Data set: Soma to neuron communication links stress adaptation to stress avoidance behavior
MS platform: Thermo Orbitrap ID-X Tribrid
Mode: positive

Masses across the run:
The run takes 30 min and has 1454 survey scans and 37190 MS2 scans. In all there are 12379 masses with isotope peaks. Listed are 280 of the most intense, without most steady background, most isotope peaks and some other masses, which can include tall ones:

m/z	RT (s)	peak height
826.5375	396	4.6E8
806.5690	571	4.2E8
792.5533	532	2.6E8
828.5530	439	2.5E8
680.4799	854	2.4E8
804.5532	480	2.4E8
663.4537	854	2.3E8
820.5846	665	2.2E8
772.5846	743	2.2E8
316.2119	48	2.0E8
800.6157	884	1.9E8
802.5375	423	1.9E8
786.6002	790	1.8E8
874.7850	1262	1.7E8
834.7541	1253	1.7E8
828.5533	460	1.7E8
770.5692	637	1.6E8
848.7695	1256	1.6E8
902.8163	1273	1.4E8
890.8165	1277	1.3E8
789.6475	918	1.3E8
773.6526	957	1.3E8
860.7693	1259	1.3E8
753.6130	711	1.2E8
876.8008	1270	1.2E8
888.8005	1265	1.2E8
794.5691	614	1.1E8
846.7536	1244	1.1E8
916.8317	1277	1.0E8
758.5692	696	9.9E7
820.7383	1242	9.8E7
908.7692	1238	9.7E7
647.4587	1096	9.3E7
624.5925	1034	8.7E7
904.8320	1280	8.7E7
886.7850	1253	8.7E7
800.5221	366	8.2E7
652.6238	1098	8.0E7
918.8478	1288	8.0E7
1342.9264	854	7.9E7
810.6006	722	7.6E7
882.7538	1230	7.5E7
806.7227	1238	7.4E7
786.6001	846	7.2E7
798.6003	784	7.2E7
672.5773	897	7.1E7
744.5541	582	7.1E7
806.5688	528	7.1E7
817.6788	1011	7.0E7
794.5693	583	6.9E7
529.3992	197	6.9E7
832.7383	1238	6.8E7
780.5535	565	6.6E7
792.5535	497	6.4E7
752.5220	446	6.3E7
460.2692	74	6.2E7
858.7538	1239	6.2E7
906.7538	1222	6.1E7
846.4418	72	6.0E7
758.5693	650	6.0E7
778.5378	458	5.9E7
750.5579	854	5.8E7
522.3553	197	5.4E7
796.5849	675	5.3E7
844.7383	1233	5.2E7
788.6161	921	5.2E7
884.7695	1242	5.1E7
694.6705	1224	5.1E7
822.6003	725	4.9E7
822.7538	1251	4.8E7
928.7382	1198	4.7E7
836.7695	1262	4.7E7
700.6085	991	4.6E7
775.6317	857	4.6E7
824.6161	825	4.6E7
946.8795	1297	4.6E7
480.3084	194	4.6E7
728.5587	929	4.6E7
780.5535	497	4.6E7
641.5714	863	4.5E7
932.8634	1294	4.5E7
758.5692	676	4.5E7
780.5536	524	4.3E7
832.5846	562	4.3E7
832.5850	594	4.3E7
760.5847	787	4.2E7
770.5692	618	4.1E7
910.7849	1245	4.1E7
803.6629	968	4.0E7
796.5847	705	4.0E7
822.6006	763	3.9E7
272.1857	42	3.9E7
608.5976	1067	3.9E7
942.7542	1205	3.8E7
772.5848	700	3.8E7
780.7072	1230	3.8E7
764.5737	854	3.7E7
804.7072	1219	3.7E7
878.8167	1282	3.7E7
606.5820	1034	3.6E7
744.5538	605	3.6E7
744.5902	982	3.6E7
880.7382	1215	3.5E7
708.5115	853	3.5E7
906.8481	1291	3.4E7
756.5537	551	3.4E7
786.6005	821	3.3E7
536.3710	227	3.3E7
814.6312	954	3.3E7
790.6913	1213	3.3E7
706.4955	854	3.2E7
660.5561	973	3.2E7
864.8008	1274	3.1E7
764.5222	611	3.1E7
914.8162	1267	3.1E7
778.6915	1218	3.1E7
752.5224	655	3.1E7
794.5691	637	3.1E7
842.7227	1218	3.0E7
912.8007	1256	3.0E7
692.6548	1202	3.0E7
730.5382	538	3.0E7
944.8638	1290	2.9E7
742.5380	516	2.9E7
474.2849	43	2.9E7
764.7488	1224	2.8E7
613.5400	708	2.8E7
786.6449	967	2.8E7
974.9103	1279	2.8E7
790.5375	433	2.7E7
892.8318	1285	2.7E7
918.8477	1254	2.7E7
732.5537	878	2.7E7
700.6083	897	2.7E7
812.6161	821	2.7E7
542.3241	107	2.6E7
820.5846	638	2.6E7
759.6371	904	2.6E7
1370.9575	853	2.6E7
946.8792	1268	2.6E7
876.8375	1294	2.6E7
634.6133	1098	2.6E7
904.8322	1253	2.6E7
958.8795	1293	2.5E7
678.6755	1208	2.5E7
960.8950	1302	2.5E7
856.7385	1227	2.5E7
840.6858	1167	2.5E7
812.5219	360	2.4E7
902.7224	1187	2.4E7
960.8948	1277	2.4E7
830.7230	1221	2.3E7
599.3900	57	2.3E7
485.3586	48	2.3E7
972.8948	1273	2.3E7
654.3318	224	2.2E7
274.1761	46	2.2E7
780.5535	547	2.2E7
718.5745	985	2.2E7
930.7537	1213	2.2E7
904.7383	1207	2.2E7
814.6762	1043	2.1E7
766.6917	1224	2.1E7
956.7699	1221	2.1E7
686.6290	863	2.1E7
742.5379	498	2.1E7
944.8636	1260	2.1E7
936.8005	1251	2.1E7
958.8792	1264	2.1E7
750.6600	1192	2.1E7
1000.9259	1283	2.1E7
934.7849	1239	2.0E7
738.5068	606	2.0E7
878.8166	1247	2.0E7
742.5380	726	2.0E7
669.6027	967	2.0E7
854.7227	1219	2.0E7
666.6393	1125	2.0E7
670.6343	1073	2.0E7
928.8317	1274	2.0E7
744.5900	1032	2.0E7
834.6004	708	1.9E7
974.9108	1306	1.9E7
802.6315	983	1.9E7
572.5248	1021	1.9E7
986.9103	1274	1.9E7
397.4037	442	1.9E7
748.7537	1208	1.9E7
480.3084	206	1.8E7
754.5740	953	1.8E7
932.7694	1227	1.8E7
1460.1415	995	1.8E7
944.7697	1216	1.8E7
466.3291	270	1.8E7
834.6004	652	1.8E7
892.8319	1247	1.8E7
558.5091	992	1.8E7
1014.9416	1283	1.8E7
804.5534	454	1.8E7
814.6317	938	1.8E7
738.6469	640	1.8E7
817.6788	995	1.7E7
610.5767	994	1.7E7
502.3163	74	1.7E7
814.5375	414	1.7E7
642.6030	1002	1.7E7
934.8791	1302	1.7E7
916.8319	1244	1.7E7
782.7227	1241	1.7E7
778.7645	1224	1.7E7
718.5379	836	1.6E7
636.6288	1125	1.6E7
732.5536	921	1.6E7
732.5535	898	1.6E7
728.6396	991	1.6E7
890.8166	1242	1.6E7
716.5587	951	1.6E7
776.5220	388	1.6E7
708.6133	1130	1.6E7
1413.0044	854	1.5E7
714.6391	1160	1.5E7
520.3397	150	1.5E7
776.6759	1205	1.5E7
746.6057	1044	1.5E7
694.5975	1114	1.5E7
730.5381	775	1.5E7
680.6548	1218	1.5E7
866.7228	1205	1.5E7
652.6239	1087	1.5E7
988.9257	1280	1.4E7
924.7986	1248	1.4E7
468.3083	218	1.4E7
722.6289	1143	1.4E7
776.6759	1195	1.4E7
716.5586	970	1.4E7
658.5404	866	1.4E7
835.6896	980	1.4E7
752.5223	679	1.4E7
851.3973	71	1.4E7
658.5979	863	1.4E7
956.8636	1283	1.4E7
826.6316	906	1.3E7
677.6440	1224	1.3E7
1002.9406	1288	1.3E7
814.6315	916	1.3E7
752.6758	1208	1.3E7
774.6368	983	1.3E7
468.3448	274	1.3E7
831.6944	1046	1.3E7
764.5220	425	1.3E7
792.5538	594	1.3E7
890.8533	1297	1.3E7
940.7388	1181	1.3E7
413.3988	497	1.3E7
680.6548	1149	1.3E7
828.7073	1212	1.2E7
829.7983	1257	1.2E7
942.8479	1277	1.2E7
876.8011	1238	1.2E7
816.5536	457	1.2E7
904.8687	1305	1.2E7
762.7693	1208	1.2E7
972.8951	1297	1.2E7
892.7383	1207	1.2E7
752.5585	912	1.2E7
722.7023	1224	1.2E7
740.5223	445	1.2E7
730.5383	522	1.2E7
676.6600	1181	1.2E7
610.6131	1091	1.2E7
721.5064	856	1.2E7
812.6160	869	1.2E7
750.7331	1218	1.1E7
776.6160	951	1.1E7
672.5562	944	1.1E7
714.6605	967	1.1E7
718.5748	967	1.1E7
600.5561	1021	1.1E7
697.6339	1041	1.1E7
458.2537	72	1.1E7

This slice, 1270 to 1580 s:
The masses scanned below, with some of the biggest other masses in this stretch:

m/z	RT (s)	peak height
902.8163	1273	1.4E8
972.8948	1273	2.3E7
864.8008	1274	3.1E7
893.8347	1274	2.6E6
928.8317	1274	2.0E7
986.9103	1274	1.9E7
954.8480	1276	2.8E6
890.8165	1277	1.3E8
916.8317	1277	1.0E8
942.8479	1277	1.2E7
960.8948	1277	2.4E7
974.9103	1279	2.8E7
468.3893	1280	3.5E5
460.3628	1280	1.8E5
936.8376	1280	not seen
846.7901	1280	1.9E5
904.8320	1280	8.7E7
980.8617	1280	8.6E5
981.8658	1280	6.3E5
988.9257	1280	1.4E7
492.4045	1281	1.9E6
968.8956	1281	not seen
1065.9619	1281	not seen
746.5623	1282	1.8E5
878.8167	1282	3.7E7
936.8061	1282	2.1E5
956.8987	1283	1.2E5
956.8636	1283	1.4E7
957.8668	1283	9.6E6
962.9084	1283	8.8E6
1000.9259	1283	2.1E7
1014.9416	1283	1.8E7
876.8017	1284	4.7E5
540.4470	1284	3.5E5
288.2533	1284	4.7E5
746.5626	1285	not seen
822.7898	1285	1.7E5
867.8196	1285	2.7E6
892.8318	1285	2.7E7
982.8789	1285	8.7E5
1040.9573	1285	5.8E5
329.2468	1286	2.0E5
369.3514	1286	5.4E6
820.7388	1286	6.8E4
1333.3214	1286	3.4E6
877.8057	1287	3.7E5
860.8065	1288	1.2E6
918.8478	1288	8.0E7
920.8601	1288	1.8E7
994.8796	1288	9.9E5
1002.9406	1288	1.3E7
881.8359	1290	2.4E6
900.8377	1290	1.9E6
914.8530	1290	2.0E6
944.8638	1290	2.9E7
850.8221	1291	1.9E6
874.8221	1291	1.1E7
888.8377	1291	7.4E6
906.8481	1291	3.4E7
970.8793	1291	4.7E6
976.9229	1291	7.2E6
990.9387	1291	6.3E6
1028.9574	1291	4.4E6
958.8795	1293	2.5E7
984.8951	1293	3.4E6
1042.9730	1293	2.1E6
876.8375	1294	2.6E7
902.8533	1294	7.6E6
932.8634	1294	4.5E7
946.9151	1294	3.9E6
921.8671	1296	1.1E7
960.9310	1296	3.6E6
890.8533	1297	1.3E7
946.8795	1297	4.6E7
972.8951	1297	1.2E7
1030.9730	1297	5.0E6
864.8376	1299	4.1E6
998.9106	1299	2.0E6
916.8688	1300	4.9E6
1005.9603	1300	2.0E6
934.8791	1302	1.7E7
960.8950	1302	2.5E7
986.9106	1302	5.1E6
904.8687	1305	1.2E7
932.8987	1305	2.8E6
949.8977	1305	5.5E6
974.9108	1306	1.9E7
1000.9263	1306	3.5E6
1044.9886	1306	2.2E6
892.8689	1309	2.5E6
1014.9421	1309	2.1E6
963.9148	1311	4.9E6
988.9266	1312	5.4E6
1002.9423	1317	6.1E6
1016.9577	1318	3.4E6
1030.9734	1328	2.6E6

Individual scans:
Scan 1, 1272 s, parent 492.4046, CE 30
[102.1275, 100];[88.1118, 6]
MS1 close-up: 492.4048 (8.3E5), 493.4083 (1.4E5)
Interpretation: Tentative composition C30H54NO4+. A better scan would help confirm this. Estimated probability 0.87.
Annotated peaks: 102.1275: C6H16N+; 88.1118: C5H14N+

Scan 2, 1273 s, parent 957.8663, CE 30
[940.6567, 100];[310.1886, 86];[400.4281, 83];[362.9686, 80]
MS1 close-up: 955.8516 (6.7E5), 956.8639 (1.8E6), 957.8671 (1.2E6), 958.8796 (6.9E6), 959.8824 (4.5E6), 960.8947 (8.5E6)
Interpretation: Tentative composition C61H114NO6+. The selected precursor is its M+1 isotope peak.

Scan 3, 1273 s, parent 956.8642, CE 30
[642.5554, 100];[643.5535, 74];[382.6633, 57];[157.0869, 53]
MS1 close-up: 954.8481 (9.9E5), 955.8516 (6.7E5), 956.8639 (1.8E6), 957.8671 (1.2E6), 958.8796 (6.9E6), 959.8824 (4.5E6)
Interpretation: Tentative composition C61H114NO6+. Estimated probability 0.85. Class: Glycerolipids.
Annotated peaks: 643.5535: C41H73NO4+•; 642.5554: C42H74O4+•

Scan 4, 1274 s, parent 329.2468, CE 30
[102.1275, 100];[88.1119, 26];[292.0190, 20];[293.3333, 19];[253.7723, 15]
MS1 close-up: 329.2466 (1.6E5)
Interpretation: Low-mass fragments fit 102.1275 C6H16N+, 88.1119 C5H14N+.

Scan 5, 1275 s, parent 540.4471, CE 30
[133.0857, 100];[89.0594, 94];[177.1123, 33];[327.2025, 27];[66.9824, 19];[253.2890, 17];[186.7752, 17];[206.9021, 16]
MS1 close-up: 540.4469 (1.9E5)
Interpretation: Tentatively CCCCCCCCCCCCCCOCCOCCOCCOCCOCCOCCOCCO or a related isomer (C28H58O8, [M+NH4]+). Estimated probability 0.58. Class: Organooxygen compounds.
Annotated peaks: 253.2890: C18H37+

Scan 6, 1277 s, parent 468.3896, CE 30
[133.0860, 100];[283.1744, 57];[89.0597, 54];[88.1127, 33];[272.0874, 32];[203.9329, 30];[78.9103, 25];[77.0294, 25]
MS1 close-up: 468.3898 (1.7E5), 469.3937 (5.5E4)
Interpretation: Tentative composition C24H54NO7+. Estimated probability 0.57.
Annotated peaks: 283.1744: C12H27O7+

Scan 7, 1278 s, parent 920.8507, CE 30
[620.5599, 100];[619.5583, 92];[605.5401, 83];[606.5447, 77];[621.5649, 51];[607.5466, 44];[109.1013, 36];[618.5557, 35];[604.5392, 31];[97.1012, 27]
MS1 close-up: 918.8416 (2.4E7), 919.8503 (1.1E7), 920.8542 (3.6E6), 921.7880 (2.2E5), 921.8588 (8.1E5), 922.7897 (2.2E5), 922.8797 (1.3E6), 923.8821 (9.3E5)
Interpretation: Low-mass fragments fit 109.1013 C8H13+, 97.1012 C7H13+.

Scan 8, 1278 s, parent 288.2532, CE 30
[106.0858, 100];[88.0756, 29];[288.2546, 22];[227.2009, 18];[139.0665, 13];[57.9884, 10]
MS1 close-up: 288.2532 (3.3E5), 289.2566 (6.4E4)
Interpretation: Lauryl diethanolamide, CCCCCCCCCCCC(=O)N(CCO)CCO or a close isomer (C16H33NO3, [M+H]+). Estimated probability 0.98. Class: Fatty Acyls.
Candidates for C16H33NO3 [M+H]+, with the chance of each: Lauryl diethanolamide, CCCCCCCCCCCC(=O)N(CCO)CCO: 16%; other: 84%
Annotated peaks: 288.2546: C16H34NO3+ (precursor); 227.2009: C14H27O2+; 106.0858: C4H12NO2+; 88.0756: C4H10NO+

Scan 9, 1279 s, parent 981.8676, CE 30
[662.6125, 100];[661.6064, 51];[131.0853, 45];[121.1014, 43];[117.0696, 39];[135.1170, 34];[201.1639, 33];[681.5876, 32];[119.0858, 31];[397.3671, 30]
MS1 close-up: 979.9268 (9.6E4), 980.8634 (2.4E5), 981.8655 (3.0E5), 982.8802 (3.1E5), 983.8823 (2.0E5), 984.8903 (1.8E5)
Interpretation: Tentative composition C63H114NO6+. The selected precursor is its M+1 isotope peak. Estimated probability 0.82.

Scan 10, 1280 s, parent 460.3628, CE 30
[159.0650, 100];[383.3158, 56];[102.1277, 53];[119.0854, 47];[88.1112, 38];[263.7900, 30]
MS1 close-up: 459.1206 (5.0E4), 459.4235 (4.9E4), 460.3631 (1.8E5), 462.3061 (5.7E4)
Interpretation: Ion formula C25H50NO6+; adduct and structure open. Estimated probability 0.96.
Annotated peaks: 383.3158: C23H43O4+; 159.0650: C7H11O4+; 119.0854: C9H11+

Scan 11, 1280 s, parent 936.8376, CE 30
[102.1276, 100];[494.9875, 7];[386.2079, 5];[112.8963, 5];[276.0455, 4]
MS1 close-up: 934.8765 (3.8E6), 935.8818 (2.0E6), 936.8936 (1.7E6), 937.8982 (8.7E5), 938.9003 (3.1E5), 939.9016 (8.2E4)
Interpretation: Ion formula C61H110NO5+; adduct and structure open. This ion alone may not settle the call. Estimated probability 0.95.
Annotated peaks: 102.1276: C6H16N+

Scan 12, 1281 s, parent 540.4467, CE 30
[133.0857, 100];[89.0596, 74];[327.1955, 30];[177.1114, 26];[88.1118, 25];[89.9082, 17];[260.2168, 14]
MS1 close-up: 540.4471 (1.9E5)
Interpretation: Ion formula C28H62NO8+; adduct and structure open. Estimated probability 0.98.

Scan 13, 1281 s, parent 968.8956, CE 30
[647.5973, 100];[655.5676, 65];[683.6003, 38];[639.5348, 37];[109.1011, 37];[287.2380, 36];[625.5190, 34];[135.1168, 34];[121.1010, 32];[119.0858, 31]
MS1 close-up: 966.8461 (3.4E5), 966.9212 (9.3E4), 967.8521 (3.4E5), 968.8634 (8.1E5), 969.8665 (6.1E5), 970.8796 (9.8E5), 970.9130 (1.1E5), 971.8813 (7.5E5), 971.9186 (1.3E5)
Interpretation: Low-mass fragments fit 135.1168 C10H15+, 121.1010 C9H13+, 119.0858 C9H11+, 109.1011 C8H13+.

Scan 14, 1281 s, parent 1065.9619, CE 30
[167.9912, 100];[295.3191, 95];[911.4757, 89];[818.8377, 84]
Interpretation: Tentative composition C69H126NO6+. The selected precursor is its M+1 isotope peak.

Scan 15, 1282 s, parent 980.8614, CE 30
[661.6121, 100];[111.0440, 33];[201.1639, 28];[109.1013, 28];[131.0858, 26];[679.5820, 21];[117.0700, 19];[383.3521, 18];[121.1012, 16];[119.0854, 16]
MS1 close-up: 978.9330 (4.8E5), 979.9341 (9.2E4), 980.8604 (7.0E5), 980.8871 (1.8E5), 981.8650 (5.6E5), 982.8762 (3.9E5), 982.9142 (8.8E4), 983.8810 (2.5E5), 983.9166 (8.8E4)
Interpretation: Tentative composition C63H114NO6+.
Annotated peaks: 661.6121: C43H81O4+; 383.3521: C24H47O3+; 201.1639: C15H21+; 131.0858: C10H11+; 121.1012: C9H13+; 119.0854: C9H11+; 117.0700: C9H9+; 111.0440: C6H7O2+; 109.1013: C8H13+

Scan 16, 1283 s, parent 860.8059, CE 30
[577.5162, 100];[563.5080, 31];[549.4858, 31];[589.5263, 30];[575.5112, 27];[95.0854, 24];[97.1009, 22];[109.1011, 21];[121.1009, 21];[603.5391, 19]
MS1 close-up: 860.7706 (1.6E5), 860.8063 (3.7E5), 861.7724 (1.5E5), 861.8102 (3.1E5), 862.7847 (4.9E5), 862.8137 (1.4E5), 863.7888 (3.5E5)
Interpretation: Tentative composition C55H106NO5+.

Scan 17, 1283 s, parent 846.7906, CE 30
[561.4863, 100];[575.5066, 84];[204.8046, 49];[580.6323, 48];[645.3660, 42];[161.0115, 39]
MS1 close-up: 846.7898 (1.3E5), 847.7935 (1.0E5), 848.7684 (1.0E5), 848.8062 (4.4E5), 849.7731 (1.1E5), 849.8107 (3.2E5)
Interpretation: Tentative composition C54H104NO5+. A better scan would help confirm this.

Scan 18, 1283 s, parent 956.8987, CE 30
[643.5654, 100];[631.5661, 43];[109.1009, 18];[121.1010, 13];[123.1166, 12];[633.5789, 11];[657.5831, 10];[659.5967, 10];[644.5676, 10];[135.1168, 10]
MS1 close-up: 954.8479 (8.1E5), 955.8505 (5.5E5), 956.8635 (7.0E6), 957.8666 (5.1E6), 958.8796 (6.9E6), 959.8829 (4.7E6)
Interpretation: Low-mass fragments fit 135.1168 C10H15+, 123.1166 C9H15+, 121.1010 C9H13+, 109.1009 C8H13+. The spectrum may be mixed.

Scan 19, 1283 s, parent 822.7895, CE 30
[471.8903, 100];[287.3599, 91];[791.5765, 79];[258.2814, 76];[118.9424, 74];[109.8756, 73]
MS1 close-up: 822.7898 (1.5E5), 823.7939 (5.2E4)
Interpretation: Tentative composition C52H104NO5+. A better scan would help confirm this. Some main peaks are unassigned, so the spectrum may be mixed.

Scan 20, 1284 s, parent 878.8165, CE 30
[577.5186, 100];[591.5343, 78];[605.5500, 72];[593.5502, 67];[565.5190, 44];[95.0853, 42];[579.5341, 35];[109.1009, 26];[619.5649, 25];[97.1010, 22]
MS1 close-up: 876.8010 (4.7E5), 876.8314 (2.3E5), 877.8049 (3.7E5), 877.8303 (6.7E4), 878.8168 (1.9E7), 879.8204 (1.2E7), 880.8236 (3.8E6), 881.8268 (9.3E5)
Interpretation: Lipid: TG 52:1 (C55H104O6, [M+NH4]+). Sum composition; the individual chains are not resolved.
Annotated peaks: 619.5649: C40H75O4+; 605.5500: C39H73O4+; 593.5502: C38H73O4+; 591.5343: C38H71O4+; 579.5341: C37H71O4+; 577.5186: C37H69O4+; 565.5190: C36H69O4+; 109.1009: C8H13+; 97.1010: C7H13+; 95.0853: C7H11+

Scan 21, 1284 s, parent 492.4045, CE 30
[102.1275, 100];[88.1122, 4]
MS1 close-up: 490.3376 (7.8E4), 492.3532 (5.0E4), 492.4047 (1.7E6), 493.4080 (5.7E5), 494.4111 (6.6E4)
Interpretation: Tentative composition C30H54NO4+. Estimated probability 0.65.
Annotated peaks: 102.1275: C6H16N+; 88.1122: C5H14N+

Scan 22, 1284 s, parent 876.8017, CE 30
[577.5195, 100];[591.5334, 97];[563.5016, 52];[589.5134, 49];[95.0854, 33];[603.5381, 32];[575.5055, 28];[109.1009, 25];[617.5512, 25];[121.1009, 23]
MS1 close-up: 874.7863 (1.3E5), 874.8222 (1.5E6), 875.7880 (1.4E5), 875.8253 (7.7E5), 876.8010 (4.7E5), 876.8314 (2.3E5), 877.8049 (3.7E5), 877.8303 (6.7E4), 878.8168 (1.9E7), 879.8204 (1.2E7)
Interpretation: Level 3: TG 52:2 | C55H102O6 | [M+NH4]+. Only the total of carbons and double bonds is known.
Annotated peaks: 591.5334: C38H71O4+; 577.5195: C37H69O4+; 563.5016: C36H67O4+; 121.1009: C9H13+; 109.1009: C8H13+; 95.0854: C7H11+

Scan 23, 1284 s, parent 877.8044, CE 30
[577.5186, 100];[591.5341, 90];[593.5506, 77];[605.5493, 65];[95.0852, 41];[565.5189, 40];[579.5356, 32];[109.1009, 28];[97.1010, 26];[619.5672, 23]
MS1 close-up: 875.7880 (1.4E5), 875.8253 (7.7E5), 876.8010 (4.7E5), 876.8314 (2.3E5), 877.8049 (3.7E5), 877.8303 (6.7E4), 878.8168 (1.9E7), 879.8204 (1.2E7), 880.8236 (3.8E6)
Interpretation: Tentative composition C55H106NO6+.

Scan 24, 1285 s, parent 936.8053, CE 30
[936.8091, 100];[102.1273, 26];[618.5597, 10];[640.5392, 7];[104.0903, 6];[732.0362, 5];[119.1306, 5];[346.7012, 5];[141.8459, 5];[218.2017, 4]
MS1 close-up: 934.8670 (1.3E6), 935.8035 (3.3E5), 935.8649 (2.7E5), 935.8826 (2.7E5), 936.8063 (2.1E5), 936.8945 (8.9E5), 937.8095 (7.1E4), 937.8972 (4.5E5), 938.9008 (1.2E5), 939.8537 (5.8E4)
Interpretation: Tentative composition C59H108NaO6+. The selected precursor is its M+1 isotope peak. The spectrum may be mixed.

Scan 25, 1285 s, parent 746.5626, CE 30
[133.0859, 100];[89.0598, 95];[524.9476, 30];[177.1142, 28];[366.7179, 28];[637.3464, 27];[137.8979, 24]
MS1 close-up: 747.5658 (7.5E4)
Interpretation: Tentative composition C37H80NO13+. Estimated probability 0.90.
Annotated peaks: 177.1142: C11H15NO+•; 133.0859: C6H13O3+; 89.0598: C4H9O2+

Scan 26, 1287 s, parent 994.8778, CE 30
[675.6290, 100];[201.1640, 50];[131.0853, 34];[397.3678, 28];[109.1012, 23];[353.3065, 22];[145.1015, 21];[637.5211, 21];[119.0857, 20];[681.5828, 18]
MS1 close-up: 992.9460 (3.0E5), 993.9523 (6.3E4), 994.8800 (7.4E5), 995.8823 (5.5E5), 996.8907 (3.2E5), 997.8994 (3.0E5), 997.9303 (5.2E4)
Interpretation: Ion formula C64H116NO6+; adduct and structure open. Estimated probability 1.00.
Annotated peaks: 675.6290: C44H83O4+; 397.3678: C25H49O3+; 353.3065: C25H39N+•; 201.1640: C15H21+; 145.1015: C11H13+; 131.0853: C10H11+; 119.0857: C9H11+; 109.1012: C8H13+

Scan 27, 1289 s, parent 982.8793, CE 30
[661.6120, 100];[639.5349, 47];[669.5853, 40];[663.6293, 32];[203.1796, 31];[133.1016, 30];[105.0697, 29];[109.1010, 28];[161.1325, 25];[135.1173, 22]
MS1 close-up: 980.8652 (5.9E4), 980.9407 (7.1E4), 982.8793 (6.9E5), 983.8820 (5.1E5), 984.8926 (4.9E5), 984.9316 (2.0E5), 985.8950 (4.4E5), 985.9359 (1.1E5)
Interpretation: Ion formula C63H116NO6+; adduct and structure open. Estimated probability 1.00. Class: Glycerolipids.
Annotated peaks: 661.6120: C43H81O4+; 639.5349: C42H71O4+; 203.1796: C15H23+; 161.1325: C12H17+; 135.1173: C10H15+; 133.1016: C10H13+; 109.1010: C8H13+; 105.0697: C8H9+

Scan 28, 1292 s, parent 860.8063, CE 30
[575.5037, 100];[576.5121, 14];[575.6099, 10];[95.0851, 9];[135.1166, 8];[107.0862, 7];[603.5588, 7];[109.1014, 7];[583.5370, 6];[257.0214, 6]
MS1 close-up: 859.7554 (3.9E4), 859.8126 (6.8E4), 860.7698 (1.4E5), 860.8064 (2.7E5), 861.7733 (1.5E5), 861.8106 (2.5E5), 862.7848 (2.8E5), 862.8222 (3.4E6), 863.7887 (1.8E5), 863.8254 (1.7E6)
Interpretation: Likely formula C55H102O5 ([M+NH4]+, ion C55H106NO5+). Estimated probability 0.77.
Annotated peaks: 575.6099: C40H79O+; 575.5037: C37H67O4+; 135.1166: C10H15+; 109.1014: C8H13+; 107.0862: C8H11+; 95.0851: C7H11+

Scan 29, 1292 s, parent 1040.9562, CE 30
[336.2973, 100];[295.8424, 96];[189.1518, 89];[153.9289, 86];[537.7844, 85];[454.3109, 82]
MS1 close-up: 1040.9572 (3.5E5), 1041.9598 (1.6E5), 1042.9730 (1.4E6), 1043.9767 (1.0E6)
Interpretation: Tentative composition C67H126NO6+. A better scan would help confirm this. Some main peaks are unassigned, so the spectrum may be mixed.

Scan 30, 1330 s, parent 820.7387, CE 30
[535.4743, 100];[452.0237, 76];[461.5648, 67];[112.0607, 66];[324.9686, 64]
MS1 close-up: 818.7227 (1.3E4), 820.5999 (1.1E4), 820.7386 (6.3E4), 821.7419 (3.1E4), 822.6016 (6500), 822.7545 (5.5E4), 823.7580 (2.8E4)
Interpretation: Tentative composition C51H98NO6+.

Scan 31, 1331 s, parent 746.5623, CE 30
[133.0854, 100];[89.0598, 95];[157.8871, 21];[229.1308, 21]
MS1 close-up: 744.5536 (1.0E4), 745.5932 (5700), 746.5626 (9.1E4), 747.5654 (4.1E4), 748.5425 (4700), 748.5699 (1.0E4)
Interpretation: Tentative composition C37H80NO13+. Estimated probability 0.72.
Annotated peaks: 133.0854: C6H13O3+; 89.0598: C4H9O2+

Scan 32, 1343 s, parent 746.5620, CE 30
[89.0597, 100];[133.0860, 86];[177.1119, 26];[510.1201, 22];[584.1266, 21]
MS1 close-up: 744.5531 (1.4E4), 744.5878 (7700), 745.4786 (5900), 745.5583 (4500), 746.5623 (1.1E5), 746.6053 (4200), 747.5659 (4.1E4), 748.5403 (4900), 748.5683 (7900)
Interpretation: Likely formula C37H76O13 ([M+NH4]+, ion C37H80NO13+). Estimated probability 0.72.
Candidates for C37H76O13 [M+NH4]+, with the chance of each: CCCCCCCCCCCCCOCCOCCOCCOCCOCCOCCOCCOCCOCCOCCOCCOCCO: 18%; other: 82%
Annotated peaks: 177.1119: C8H17O4+; 133.0860: C6H13O3+; 89.0597: C4H9O2+

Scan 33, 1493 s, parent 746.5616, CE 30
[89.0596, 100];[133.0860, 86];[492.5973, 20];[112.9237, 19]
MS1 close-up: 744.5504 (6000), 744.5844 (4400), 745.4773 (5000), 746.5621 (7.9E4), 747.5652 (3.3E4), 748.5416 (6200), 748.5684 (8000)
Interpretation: Likely formula C37H76O13 ([M+NH4]+, ion C37H80NO13+). Estimated probability 0.72.
Candidates for C37H76O13 [M+NH4]+, with the chance of each: CCCCCCCCCCCCCOCCOCCOCCOCCOCCOCCOCCOCCOCCOCCOCCOCCO: 18%; other: 82%
Annotated peaks: 133.0860: C6H13O3+; 89.0596: C4H9O2+

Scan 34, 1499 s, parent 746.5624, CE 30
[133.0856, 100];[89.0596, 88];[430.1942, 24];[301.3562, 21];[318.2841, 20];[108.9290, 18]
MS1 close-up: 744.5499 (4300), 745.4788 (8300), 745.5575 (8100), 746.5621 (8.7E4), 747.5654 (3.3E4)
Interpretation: Tentative composition C37H80NO13+. Estimated probability 0.69.
Candidates for C37H76O13 [M+NH4]+, with the chance of each: CCCCCCCCCCCCCOCCOCCOCCOCCOCCOCCOCCOCCOCCOCCOCCOCCO: 10%; other: 90%
Annotated peaks: 133.0856: C6H13O3+; 89.0596: C4H9O2+

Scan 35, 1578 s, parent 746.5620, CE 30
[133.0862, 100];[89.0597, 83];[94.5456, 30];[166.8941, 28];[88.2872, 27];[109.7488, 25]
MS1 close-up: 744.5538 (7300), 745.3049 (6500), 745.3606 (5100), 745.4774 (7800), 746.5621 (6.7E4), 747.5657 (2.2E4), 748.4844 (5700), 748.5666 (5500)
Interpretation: Likely formula C37H76O13 ([M+NH4]+, ion C37H80NO13+). Estimated probability 0.72.
Candidates for C37H76O13 [M+NH4]+, with the chance of each: CCCCCCCCCCCCCOCCOCCOCCOCCOCCOCCOCCOCCOCCOCCOCCOCCO: 18%; other: 82%
Annotated peaks: 133.0862: C6H13O3+; 89.0597: C4H9O2+

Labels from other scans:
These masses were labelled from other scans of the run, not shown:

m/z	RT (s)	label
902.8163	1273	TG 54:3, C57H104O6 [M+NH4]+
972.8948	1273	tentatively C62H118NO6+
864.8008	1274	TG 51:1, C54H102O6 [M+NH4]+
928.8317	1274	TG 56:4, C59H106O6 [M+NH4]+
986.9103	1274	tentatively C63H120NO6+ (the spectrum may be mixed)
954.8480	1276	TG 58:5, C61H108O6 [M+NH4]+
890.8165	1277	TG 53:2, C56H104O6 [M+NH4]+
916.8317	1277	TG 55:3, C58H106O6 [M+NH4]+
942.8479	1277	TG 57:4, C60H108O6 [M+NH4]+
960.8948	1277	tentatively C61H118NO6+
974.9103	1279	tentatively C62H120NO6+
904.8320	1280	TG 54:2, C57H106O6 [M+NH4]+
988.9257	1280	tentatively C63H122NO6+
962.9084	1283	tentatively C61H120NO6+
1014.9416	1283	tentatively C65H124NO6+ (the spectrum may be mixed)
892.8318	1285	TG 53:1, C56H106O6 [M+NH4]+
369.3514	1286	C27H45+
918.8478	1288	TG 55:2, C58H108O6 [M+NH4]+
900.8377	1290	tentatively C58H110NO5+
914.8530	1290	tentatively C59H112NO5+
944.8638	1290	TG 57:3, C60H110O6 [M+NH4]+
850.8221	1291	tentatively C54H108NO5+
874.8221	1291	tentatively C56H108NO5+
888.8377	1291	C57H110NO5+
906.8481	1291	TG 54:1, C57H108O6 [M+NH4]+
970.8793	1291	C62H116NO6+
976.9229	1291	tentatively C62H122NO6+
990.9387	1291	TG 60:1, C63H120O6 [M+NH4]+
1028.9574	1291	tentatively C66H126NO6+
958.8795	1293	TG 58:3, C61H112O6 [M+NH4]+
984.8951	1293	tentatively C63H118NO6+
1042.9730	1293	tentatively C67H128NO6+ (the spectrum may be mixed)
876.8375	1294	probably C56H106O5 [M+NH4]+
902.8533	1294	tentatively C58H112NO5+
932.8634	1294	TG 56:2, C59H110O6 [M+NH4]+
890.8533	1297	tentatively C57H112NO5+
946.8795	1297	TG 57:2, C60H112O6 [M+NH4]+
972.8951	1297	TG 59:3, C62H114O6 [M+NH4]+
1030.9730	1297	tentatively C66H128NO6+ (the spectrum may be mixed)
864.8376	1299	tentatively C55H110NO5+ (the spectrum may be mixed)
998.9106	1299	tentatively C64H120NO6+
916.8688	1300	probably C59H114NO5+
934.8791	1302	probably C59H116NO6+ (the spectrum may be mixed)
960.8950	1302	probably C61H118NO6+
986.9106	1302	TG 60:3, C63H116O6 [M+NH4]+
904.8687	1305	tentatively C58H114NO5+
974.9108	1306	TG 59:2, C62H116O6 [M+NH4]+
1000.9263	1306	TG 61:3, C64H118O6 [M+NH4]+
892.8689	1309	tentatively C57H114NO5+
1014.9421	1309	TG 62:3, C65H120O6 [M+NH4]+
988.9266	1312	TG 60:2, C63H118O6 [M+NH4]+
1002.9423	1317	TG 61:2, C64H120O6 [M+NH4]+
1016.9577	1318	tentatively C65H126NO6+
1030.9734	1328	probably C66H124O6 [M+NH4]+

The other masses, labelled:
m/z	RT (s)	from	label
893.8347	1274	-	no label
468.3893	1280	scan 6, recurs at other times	tentatively C24H54NO7+ (perhaps background, or a peak's tail)
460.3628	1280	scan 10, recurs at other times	C25H50NO6+ (perhaps background, or a peak's tail)
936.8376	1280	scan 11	probably C61H110NO5+ (not in the survey scan, so doubtful)
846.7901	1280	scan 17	tentatively C54H104NO5+
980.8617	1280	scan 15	tentatively C63H114NO6+
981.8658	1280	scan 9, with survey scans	probably an isotope peak of 980.8617
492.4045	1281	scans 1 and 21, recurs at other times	tentatively C30H54NO4+ (perhaps background, or a peak's tail)
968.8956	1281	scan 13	no label
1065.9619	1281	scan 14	perhaps an isotope peak of C69H126NO6+ (not in the survey scan, so doubtful)
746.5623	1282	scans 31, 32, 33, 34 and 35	probably C37H76O13 [M+NH4]+
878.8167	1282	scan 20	TG 52:1, C55H104O6 [M+NH4]+
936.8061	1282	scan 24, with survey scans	probably an isotope peak of 935.8034
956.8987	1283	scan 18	no label
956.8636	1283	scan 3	tentatively C61H114NO6+
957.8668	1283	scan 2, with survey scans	probably an isotope peak of 956.8636
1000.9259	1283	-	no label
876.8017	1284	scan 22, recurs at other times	TG 52:2, C55H102O6 [M+NH4]+ (perhaps background, or a peak's tail)
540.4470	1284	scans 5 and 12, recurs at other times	tentatively CCCCCCCCCCCCCCOCCOCCOCCOCCOCCOCCOCCO or an isomer, C28H58O8 [M+NH4]+, usually a lab contaminant (perhaps background, or a peak's tail)
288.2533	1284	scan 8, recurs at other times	Lauryl diethanolamide or an isomer, C16H33NO3 [M+H]+, usually a lab contaminant (perhaps background, or a peak's tail)
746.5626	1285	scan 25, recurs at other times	tentatively C37H80NO13+ (not in the survey scan, so doubtful) (perhaps background, or a peak's tail)
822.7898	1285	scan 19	tentatively C52H104NO5+ (the spectrum may be mixed)
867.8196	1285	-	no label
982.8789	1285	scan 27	C63H116NO6+
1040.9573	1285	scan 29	tentatively C67H126NO6+ (the spectrum may be mixed)
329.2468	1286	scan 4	no label
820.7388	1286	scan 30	tentatively C51H98NO6+
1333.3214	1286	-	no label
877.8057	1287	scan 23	perhaps an isotope peak of C55H106NO6+
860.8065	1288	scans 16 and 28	probably C55H102O5 [M+NH4]+
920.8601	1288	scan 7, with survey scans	probably an isotope peak of 918.8478
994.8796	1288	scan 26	C64H116NO6+
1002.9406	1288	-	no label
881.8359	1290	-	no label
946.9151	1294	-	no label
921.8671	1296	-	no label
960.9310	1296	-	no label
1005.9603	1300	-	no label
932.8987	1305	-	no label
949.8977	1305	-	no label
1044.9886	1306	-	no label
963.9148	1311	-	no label